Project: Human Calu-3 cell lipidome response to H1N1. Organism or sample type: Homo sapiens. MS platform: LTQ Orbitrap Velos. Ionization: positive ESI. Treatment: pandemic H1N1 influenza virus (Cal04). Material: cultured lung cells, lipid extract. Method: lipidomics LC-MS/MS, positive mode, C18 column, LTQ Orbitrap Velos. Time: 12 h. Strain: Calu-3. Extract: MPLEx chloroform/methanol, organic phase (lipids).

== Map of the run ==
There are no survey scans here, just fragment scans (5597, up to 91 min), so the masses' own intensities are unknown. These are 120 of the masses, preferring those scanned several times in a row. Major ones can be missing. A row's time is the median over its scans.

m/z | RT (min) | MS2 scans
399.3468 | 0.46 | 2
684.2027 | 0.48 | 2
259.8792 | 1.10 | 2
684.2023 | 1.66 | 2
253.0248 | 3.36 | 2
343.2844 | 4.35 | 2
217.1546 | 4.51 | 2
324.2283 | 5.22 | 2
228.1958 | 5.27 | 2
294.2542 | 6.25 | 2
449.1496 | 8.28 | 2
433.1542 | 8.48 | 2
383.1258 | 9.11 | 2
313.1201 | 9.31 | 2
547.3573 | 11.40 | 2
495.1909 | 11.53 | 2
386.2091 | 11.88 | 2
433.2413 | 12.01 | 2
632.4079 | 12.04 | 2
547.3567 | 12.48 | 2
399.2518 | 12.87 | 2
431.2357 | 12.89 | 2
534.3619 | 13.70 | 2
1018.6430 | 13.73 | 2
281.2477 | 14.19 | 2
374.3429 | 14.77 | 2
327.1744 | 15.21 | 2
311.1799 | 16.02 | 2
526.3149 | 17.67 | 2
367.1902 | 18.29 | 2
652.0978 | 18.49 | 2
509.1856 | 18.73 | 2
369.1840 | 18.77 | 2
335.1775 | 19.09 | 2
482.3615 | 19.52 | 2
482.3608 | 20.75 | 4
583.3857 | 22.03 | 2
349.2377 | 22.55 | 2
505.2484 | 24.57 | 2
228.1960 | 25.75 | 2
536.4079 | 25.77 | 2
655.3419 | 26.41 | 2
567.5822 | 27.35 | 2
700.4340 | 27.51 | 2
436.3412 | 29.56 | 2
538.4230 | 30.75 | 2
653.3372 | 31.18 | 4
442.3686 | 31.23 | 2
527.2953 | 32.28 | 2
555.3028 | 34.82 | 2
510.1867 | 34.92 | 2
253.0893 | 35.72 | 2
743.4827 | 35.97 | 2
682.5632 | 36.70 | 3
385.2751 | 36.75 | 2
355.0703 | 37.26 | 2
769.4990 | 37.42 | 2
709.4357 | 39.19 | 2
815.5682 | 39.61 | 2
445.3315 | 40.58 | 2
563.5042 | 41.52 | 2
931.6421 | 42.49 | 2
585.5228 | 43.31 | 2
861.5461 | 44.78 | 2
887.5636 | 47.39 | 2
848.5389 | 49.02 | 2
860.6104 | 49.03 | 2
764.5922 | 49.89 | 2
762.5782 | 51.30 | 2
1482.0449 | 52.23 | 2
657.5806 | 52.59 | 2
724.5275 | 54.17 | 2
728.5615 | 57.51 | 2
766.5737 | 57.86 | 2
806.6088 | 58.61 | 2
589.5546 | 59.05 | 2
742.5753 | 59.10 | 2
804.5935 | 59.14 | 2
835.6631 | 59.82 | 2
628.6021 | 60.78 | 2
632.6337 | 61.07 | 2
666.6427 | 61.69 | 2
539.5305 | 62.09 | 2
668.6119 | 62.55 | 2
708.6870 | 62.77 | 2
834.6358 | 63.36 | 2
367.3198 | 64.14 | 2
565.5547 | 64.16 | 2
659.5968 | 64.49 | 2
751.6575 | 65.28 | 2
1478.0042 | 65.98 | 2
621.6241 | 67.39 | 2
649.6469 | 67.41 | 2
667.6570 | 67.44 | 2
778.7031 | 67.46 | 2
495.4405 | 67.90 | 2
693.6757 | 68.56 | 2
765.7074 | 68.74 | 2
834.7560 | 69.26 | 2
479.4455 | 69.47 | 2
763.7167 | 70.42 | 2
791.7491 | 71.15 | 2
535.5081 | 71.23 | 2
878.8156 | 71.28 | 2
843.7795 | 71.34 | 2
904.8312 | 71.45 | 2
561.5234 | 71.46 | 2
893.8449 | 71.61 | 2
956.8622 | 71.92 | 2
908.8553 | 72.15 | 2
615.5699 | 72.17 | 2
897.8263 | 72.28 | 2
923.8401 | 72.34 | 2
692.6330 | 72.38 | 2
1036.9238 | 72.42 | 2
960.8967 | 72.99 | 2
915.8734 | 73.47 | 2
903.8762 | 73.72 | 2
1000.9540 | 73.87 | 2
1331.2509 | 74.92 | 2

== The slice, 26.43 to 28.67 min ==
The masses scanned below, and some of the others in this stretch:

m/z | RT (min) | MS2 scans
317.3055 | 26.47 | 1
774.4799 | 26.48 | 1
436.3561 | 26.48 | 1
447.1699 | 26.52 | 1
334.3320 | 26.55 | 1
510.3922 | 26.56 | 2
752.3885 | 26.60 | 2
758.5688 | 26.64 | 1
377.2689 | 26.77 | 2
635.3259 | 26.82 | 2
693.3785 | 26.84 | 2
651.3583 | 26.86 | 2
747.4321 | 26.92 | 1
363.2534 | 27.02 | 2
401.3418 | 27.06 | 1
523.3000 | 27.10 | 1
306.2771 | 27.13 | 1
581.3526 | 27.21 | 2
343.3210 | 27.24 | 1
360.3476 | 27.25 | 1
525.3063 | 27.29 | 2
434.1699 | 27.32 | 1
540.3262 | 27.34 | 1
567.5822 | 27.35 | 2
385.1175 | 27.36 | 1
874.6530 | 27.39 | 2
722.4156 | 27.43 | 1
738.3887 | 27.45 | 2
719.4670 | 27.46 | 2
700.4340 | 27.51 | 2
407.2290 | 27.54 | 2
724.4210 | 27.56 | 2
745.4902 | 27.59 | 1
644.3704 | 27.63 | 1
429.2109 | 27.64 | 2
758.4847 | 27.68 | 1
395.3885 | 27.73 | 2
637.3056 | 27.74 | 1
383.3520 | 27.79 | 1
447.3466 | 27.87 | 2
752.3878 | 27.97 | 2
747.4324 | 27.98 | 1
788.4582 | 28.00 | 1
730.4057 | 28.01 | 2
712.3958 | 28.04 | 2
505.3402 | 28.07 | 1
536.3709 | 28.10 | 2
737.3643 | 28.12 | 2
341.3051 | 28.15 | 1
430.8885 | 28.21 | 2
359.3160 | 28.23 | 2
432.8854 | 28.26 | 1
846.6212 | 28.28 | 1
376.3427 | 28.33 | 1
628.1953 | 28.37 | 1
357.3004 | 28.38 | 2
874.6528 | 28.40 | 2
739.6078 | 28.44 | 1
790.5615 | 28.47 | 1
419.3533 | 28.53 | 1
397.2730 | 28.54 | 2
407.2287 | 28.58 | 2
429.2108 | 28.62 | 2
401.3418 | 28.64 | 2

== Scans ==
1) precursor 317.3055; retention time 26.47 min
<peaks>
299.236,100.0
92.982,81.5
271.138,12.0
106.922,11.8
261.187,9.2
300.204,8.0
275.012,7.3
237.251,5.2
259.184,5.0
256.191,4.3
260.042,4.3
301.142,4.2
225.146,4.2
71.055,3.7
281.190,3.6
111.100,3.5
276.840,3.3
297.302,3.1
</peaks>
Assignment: Tentative composition C19H41O3+. This scan alone may not settle the call. Much of the strong signal is not assigned to this ion.

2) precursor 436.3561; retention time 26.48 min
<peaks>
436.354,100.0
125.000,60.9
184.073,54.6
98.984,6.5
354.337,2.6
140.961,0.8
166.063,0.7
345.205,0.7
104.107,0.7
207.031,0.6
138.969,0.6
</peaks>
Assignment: Likely formula C23H50NO4P ([M+H]+, ion C23H51NO4P+).
Annotated peaks: 436.354 = C23H51NO4P+ precursor; 184.073 = C5H15NO4P+; 125.000 = C2H6O4P+; 98.984 = H4O4P+
Candidates, with the chance of each: 2-[hydroxy(octadecoxy)phosphoryl]oxyethyl-trimethylazanium, CCCCCCCCCCCCCCCCCCOP(=O)([O-])OCC[N+](C)(C)C as [M+H]+ 0.48; CCCCCCCCCCCCCCCCC(C)OP(=O)(O)OCC[N+](C)(C)C as [M+H]+ 0.05; none of these 0.47

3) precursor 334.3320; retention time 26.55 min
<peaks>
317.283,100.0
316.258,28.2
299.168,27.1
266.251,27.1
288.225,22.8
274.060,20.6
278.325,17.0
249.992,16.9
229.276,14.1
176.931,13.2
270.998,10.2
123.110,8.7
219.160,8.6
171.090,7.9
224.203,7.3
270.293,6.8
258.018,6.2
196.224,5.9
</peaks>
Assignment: Tentative composition C19H44NO3+. This scan alone may not settle the call. Much of the strong signal is not assigned to this ion.

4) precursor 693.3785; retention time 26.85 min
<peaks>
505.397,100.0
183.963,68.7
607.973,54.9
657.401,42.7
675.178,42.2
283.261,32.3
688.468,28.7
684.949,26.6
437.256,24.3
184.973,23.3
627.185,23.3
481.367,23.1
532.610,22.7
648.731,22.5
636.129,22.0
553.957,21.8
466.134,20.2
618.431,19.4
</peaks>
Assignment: Precursor loses HCl to 657.401.

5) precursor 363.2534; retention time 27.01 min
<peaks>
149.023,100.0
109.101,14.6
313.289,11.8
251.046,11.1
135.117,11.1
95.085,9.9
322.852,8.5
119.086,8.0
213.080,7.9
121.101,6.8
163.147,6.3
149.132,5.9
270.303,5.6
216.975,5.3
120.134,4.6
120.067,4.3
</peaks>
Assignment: Likely formula C22H34O4 ([M+H]+, ion C22H35O4+).
Annotated peaks: 163.147 = C12H19+; 149.132 = C11H17+; 149.023 = C8H5O3+; 135.117 = C10H15+; 121.101 = C9H13+; 119.086 = C9H11+; 109.101 = C8H13+; 95.085 = C7H11+
Candidates for C22H34O4 [M+H]+, with the chance of each: Diheptyl phthalate, CCCCCCCOC(=O)c1ccccc1C(=O)OCCCCCCC 0.09; 2-tetradecoxycarbonylbenzoic acid, CCCCCCCCCCCCCCOC(=O)c1ccccc1C(=O)O 0.05; Diisoheptyl phthalate, CC(C)CCCCOC(=O)c1ccccc1C(=O)OCCCCC(C)C 0.04; none of these 0.82

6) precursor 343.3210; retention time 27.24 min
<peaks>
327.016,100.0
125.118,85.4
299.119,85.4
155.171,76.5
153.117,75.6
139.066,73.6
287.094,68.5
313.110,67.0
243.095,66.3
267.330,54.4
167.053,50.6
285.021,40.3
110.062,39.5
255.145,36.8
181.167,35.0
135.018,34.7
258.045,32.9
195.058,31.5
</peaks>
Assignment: Tentative composition C21H43O3+.

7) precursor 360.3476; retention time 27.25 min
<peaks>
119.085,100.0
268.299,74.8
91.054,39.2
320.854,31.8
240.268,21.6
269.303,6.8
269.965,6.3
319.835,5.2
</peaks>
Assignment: Tentative composition C21H46NO3+. This scan alone may not settle the call.
Annotated peaks: 268.299 = C18H38N+; 240.268 = C16H34N+; 119.085 = C9H11+; 91.054 = C7H7+
Candidates for C21H42O3 [M+NH4]+, with the chance of each: Propylene glycol monostearate, CCCCCCCCCCCCCCCCCC(=O)OCC(C)O 0.14; none of these 0.86

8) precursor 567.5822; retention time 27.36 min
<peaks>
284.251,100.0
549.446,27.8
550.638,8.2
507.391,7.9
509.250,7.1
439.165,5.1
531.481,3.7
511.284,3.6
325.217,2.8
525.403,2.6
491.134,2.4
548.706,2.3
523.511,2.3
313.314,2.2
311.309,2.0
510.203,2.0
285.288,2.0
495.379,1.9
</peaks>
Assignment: Composition C36H75N2O2+; not identified further. This scan alone may not settle the call.

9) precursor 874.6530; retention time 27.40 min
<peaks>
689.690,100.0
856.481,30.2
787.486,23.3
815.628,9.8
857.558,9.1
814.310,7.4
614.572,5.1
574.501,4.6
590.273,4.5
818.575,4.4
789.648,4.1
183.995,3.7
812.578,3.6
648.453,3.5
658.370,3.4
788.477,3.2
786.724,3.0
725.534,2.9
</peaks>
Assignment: Tentative composition C48H93NO10P+. This scan alone may not settle the call.

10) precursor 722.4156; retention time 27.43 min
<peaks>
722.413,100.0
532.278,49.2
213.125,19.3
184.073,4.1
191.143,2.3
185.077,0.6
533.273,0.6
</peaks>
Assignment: [M+Na]+ of C42H57N3O6; best candidate, uncertain: Antioxidant TH-1790, Cc1cc(C(C)(C)C)c(O)c(C)c1Cn1c(=O)n(Cc2c(C)cc(C(C)(C)C)c(O)c2C)c(=O)n(Cc2c(C)cc(C(C)(C)C)c(O)c2C)c1=O.
Annotated peaks: 722.413 = C42H57N3NaO6+ precursor; 213.125 = C13H18NaO+; 191.143 = C13H19O+
Candidates for C42H57N3O6 [M+Na]+, with the chance of each: Antioxidant TH-1790, Cc1cc(C(C)(C)C)c(O)c(C)c1Cn1c(=O)n(Cc2c(C)cc(C(C)(C)C)c(O)c2C)c(=O)n(Cc2c(C)cc(C(C)(C)C)c(O)c2C)c1=O 0.57; CCc1cc(Cn2c(=O)n(Cc3cc(CC)c(O)c(C(C)(C)C)c3)c(=O)n(Cc3cc(CC)c(O)c(C(C)(C)C)c3)c2=O)cc(C(C)(C)C)c1O 0.04; CC(C)c1cc(Cn2c(=O)n(Cc3cc(C(C)C)c(O)c(C(C)C)c3)c(=O)n(Cc3cc(C(C)C)c(O)c(C(C)C)c3)c2=O)cc(C(C)C)c1O 0.04; none of these 0.35

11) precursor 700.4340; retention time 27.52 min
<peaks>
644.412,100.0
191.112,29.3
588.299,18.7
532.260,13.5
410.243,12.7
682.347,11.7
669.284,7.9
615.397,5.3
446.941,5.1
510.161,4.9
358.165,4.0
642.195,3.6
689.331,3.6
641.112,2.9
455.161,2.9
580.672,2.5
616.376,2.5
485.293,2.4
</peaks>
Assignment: Elutes with scan 10, and together they fit one molecule, C42H57N3O6, as [M+Na]+ there and [M+H]+ here. So this ion is probably C42H58N3O6+.

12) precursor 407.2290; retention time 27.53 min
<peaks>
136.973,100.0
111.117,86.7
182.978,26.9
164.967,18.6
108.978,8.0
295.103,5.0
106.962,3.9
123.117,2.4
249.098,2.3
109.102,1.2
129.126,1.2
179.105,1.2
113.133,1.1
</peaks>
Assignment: Likely formula C20H38O4S2 ([M+H]+, ion C20H39O4S2+).
Annotated peaks: 295.103 = C12H23O4S2+; 182.978 = C4H7O4S2+; 164.967 = C4H5O3S2+; 136.973 = C3H5O2S2+; 111.117 = C8H15+; 108.978 = C2H5OS2+
Candidates for C20H38O4S2 [M+H]+, with the chance of each: CCCCC(CC)COC(=O)CSSCC(=O)OCC(CC)CCCC 0.14; CC(C)CCCCCOC(=O)CSSCC(=O)OCCCCCC(C)C 0.12; octyl 2-[(2-octoxy-2-oxoethyl)disulfanyl]acetate, CCCCCCCCOC(=O)CSSCC(=O)OCCCCCCCC 0.06; none of these 0.68

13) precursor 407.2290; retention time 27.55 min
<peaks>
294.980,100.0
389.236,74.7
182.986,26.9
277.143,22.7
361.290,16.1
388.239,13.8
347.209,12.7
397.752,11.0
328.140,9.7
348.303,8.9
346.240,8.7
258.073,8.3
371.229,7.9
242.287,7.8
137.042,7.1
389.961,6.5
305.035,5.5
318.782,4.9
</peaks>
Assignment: Composition C20H39O4S2+; not identified further. This scan alone may not settle the call.

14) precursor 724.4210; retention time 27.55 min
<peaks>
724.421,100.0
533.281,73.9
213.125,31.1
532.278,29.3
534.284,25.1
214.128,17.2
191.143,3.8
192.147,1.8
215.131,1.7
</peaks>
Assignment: Tentative composition C42H57N3NaO6+. What was isolated is the M+2 isotope of that ion.

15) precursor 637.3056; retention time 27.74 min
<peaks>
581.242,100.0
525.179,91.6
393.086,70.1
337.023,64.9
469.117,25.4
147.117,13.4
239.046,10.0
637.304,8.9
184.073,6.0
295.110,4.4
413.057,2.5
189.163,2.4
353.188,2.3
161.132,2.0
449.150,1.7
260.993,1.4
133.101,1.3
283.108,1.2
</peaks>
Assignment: Tentative composition C33H51O8P2+.
Annotated peaks: 637.304 = C33H51O8P2+ precursor; 581.242 = C29H43O8P2+; 525.179 = C25H35O8P2+; 469.117 = C21H27O8P2+; 393.086 = C15H23O8P2+; 337.023 = C11H15O8P2+; 295.110 = C15H20O4P+; 239.046 = C11H12O4P+; 147.117 = C11H15+
Candidates for C33H50O8P2 [M+H]+, with the chance of each: CC(C)(C)c1ccc(OP2(=O)OCC3(CO2)COP(=O)(Oc2ccc(C(C)(C)C)cc2C(C)(C)C)OC3)c(C(C)(C)C)c1 0.28; none of these 0.72

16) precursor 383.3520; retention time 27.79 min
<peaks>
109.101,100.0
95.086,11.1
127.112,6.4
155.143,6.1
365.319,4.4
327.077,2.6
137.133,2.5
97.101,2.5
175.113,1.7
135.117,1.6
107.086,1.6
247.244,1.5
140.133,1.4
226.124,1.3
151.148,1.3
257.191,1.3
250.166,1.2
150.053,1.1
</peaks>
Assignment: Likely formula C24H46O3 ([M+H]+, ion C24H47O3+). Likely class: Fatty Acyls.
Annotated peaks: 155.143 = C10H19O+; 127.112 = C8H15O+; 109.101 = C8H13+; 95.086 = C7H11+

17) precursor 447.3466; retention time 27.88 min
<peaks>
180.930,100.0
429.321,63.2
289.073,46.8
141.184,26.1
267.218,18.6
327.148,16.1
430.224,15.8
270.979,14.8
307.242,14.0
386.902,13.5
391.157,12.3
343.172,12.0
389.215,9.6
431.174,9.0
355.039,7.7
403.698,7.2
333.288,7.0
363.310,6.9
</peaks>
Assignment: Tentative composition C28H47O4+. This scan alone may not settle the call.

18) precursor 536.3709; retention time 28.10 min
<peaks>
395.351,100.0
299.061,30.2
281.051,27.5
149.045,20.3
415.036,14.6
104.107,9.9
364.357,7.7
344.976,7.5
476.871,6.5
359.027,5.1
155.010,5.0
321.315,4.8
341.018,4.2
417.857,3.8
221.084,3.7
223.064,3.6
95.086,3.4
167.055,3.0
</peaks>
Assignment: Lipid: LPE 22:1 (C27H54NO7P, [M+H]+).
Annotated peaks: 395.351 = C25H47O3+; 364.357 = C24H46NO+; 321.315 = C22H41O+; 155.010 = C3H8O5P+

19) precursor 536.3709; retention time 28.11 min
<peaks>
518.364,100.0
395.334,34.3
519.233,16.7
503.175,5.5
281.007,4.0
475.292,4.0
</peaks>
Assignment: Composition C27H55NO7P+; not identified further. This scan alone may not settle the call.

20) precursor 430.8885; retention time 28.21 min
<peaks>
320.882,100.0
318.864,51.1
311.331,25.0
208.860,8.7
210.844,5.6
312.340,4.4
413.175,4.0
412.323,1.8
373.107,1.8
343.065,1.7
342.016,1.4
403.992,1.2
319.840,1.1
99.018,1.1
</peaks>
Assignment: Reads as inorganic or metal-containing ion. This scan alone may not settle the call.

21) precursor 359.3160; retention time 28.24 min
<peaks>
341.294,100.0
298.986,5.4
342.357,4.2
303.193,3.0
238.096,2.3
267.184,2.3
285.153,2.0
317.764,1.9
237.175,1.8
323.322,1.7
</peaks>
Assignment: Tentative composition C21H43O4+. This ion alone may not settle the call.

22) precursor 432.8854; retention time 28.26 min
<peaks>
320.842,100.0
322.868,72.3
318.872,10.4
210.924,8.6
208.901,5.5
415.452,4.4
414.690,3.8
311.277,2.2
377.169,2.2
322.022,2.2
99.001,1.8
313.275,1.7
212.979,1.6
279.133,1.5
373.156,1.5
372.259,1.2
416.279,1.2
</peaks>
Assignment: Reads as inorganic or metal-containing ion.

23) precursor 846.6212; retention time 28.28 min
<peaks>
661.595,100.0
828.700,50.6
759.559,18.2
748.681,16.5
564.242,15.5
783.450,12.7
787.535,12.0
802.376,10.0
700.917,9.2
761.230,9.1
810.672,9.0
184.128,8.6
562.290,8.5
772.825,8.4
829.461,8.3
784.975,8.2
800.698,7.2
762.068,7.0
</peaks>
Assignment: A weak lead: PS 40:1, C46H88NO10P, [M+H]+. This scan alone may not settle the call.
Annotated peaks: 759.559 = C45H78NO6P+•; 661.595 = C39H81O7+

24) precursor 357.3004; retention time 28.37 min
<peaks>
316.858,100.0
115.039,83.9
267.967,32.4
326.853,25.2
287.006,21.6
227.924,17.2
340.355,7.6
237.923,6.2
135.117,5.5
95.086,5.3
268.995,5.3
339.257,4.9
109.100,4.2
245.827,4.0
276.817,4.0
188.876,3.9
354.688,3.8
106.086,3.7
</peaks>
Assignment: Tentative composition C21H41O4+. Much of the strong signal is not assigned to this ion.

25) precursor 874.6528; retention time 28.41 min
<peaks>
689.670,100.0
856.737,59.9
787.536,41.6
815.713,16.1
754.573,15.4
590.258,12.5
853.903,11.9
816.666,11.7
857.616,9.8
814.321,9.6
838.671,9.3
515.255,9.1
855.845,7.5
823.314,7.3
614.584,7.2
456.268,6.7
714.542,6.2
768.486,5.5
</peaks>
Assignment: Tentative composition C48H93NO10P+. This scan alone may not settle the call.

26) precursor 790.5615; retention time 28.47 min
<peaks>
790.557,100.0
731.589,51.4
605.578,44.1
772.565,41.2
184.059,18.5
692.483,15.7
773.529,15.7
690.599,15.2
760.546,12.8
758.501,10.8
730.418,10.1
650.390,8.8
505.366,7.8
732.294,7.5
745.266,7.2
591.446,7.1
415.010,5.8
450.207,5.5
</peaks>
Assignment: Tentative composition C42H81NO10P+. This scan alone may not settle the call.

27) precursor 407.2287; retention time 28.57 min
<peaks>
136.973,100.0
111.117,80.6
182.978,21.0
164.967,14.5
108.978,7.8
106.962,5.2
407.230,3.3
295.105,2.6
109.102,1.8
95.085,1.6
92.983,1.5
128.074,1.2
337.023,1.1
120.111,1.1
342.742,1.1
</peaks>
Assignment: Likely formula C20H38O4S2 ([M+H]+, ion C20H39O4S2+).
Annotated peaks: 407.230 = C20H39O4S2+ precursor; 182.978 = C4H7O4S2+; 164.967 = C4H5O3S2+; 136.973 = C3H5O2S2+; 111.117 = C8H15+; 108.978 = C2H5OS2+; 106.962 = C2H3OS2+
Candidates for C20H38O4S2 [M+H]+, with the chance of each: CCCCC(CC)COC(=O)CSSCC(=O)OCC(CC)CCCC 0.14; CC(C)CCCCCOC(=O)CSSCC(=O)OCCCCCC(C)C 0.12; octyl 2-[(2-octoxy-2-oxoethyl)disulfanyl]acetate, CCCCCCCCOC(=O)CSSCC(=O)OCCCCCCCC 0.06; none of these 0.68

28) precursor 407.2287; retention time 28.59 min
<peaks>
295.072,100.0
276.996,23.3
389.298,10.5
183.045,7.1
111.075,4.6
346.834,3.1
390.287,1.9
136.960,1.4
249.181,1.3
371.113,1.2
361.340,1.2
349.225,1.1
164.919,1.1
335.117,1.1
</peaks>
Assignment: Composition C20H39O4S2+; not identified further. This scan alone may not settle the call. Much of the strong signal is not assigned to this ion.

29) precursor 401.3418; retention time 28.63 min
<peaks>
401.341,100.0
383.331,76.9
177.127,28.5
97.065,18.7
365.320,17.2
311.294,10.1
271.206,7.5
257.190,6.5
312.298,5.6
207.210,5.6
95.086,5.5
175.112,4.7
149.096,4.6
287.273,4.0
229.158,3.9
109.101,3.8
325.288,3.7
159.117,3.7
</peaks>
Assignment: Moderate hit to 7-alpha-hydroxy-4-cholesten-3-one, CC(C)CCCC(C)C1CCC2C3C(O)CC4=CC(=O)CCC4(C)C3CCC12C; C27H44O2 as [M+H]+. The formula is firmer than the structure. Ambiguous: 7alpha-Hydroxy-4-cholesten-3-one (CC(C)CCCC(C)C1CCC2C3C(O)C=C4CC(=O)CCC4(C)C3CCC12C) fits too.
Annotated peaks: 401.341 = C27H45O2+ precursor; 383.331 = C27H43O+; 365.320 = C27H41+; 325.288 = C24H37+; 287.273 = C21H35+; 271.206 = C19H27O+; 257.190 = C18H25O+; 229.158 = C16H21O+; 207.210 = C15H27+; 177.127 = C12H17O+; 175.112 = C12H15O+; 149.096 = C10H13O+; 109.101 = C8H13+; 97.065 = C6H9O+; 95.086 = C7H11+

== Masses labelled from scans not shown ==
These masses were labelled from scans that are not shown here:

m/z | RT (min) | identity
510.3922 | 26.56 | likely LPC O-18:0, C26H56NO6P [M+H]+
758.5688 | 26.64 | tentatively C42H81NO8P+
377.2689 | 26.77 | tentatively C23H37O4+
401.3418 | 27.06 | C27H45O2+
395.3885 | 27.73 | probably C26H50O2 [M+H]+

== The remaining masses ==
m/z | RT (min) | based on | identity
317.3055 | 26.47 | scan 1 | tentatively C19H41O3+ (the spectrum may be mixed)
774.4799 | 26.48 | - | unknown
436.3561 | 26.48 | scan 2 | probably C23H50NO4P [M+H]+
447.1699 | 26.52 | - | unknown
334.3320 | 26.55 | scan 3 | tentatively C19H44NO3+ (the spectrum may be mixed)
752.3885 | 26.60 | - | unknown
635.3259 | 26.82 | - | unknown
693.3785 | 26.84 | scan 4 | unknown
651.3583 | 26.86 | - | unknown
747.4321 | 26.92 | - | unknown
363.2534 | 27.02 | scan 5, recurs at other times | probably C22H34O4 [M+H]+ (perhaps background, or a peak's tail)
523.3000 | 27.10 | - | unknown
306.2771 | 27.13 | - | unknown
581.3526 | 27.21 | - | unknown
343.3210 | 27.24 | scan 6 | tentatively C21H43O3+
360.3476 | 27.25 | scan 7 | tentatively C21H46NO3+
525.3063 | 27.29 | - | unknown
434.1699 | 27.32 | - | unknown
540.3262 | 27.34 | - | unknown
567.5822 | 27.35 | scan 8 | probably C36H75N2O2+
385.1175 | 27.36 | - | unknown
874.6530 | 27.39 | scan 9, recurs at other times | tentatively C48H93NO10P+ (perhaps background, or a peak's tail)
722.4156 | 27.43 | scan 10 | tentatively Antioxidant TH-1790, C42H57N3O6 [M+Na]+, usually a lab contaminant
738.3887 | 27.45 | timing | probably [M+K]+ of the molecule that gives 722.4156 (tentatively Antioxidant TH-1790), usually a lab contaminant
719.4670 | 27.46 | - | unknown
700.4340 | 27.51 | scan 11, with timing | probably [M+H]+ of the molecule that gives 722.4156 (tentatively Antioxidant TH-1790), usually a lab contaminant
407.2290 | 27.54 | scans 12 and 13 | probably C20H38O4S2 [M+H]+
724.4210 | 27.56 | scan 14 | perhaps an isotope peak of C42H57N3NaO6+
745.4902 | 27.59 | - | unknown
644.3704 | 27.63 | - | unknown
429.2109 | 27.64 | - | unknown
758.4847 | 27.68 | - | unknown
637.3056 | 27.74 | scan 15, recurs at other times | tentatively C33H51O8P2+ (perhaps background, or a peak's tail)
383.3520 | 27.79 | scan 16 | probably C24H46O3 [M+H]+
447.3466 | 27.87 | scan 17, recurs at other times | tentatively C28H47O4+ (perhaps background, or a peak's tail)
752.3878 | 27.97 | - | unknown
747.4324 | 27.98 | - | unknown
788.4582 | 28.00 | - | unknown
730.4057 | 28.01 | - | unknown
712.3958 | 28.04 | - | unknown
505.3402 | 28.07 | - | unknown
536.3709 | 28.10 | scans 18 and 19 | LPE 22:1, C27H54NO7P [M+H]+
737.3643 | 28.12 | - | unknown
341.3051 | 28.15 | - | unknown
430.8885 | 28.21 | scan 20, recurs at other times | probably an inorganic or metal-containing ion (perhaps background, or a peak's tail)
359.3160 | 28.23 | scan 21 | tentatively C21H43O4+
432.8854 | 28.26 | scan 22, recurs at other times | probably an inorganic or metal-containing ion (perhaps background, or a peak's tail)
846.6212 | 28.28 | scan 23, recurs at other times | tentatively PS 40:1, C46H88NO10P [M+H]+ (perhaps background, or a peak's tail)
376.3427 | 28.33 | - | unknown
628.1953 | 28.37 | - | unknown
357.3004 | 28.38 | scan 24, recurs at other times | tentatively C21H41O4+ (the spectrum may be mixed) (perhaps background, or a peak's tail)
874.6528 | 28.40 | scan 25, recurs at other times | tentatively C48H93NO10P+ (perhaps background, or a peak's tail)
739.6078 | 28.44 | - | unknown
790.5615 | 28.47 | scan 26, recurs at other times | tentatively C42H81NO10P+ (perhaps background, or a peak's tail)
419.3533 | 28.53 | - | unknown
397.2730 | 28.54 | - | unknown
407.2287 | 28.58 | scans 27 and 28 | probably C20H38O4S2 [M+H]+
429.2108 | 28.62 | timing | probably [M+Na]+ of the molecule that gives 407.2287 (C20H38O4S2)
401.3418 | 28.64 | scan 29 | tentatively 7-alpha-hydroxy-4-cholesten-3-one or an isomer, C27H44O2 [M+H]+

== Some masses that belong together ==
- At 27.43 min, 3 masses probably come from one molecule, tentatively Antioxidant TH-1790 (C42H57N3O6), usually a lab contaminant: 722.4156 [M+Na]+, 700.4340 [M+H]+ and 738.3887 [M+K]+.
- At 28.58 min, 2 masses probably come from one molecule, C20H38O4S2: 407.2287 [M+H]+ and 429.2108 [M+Na]+.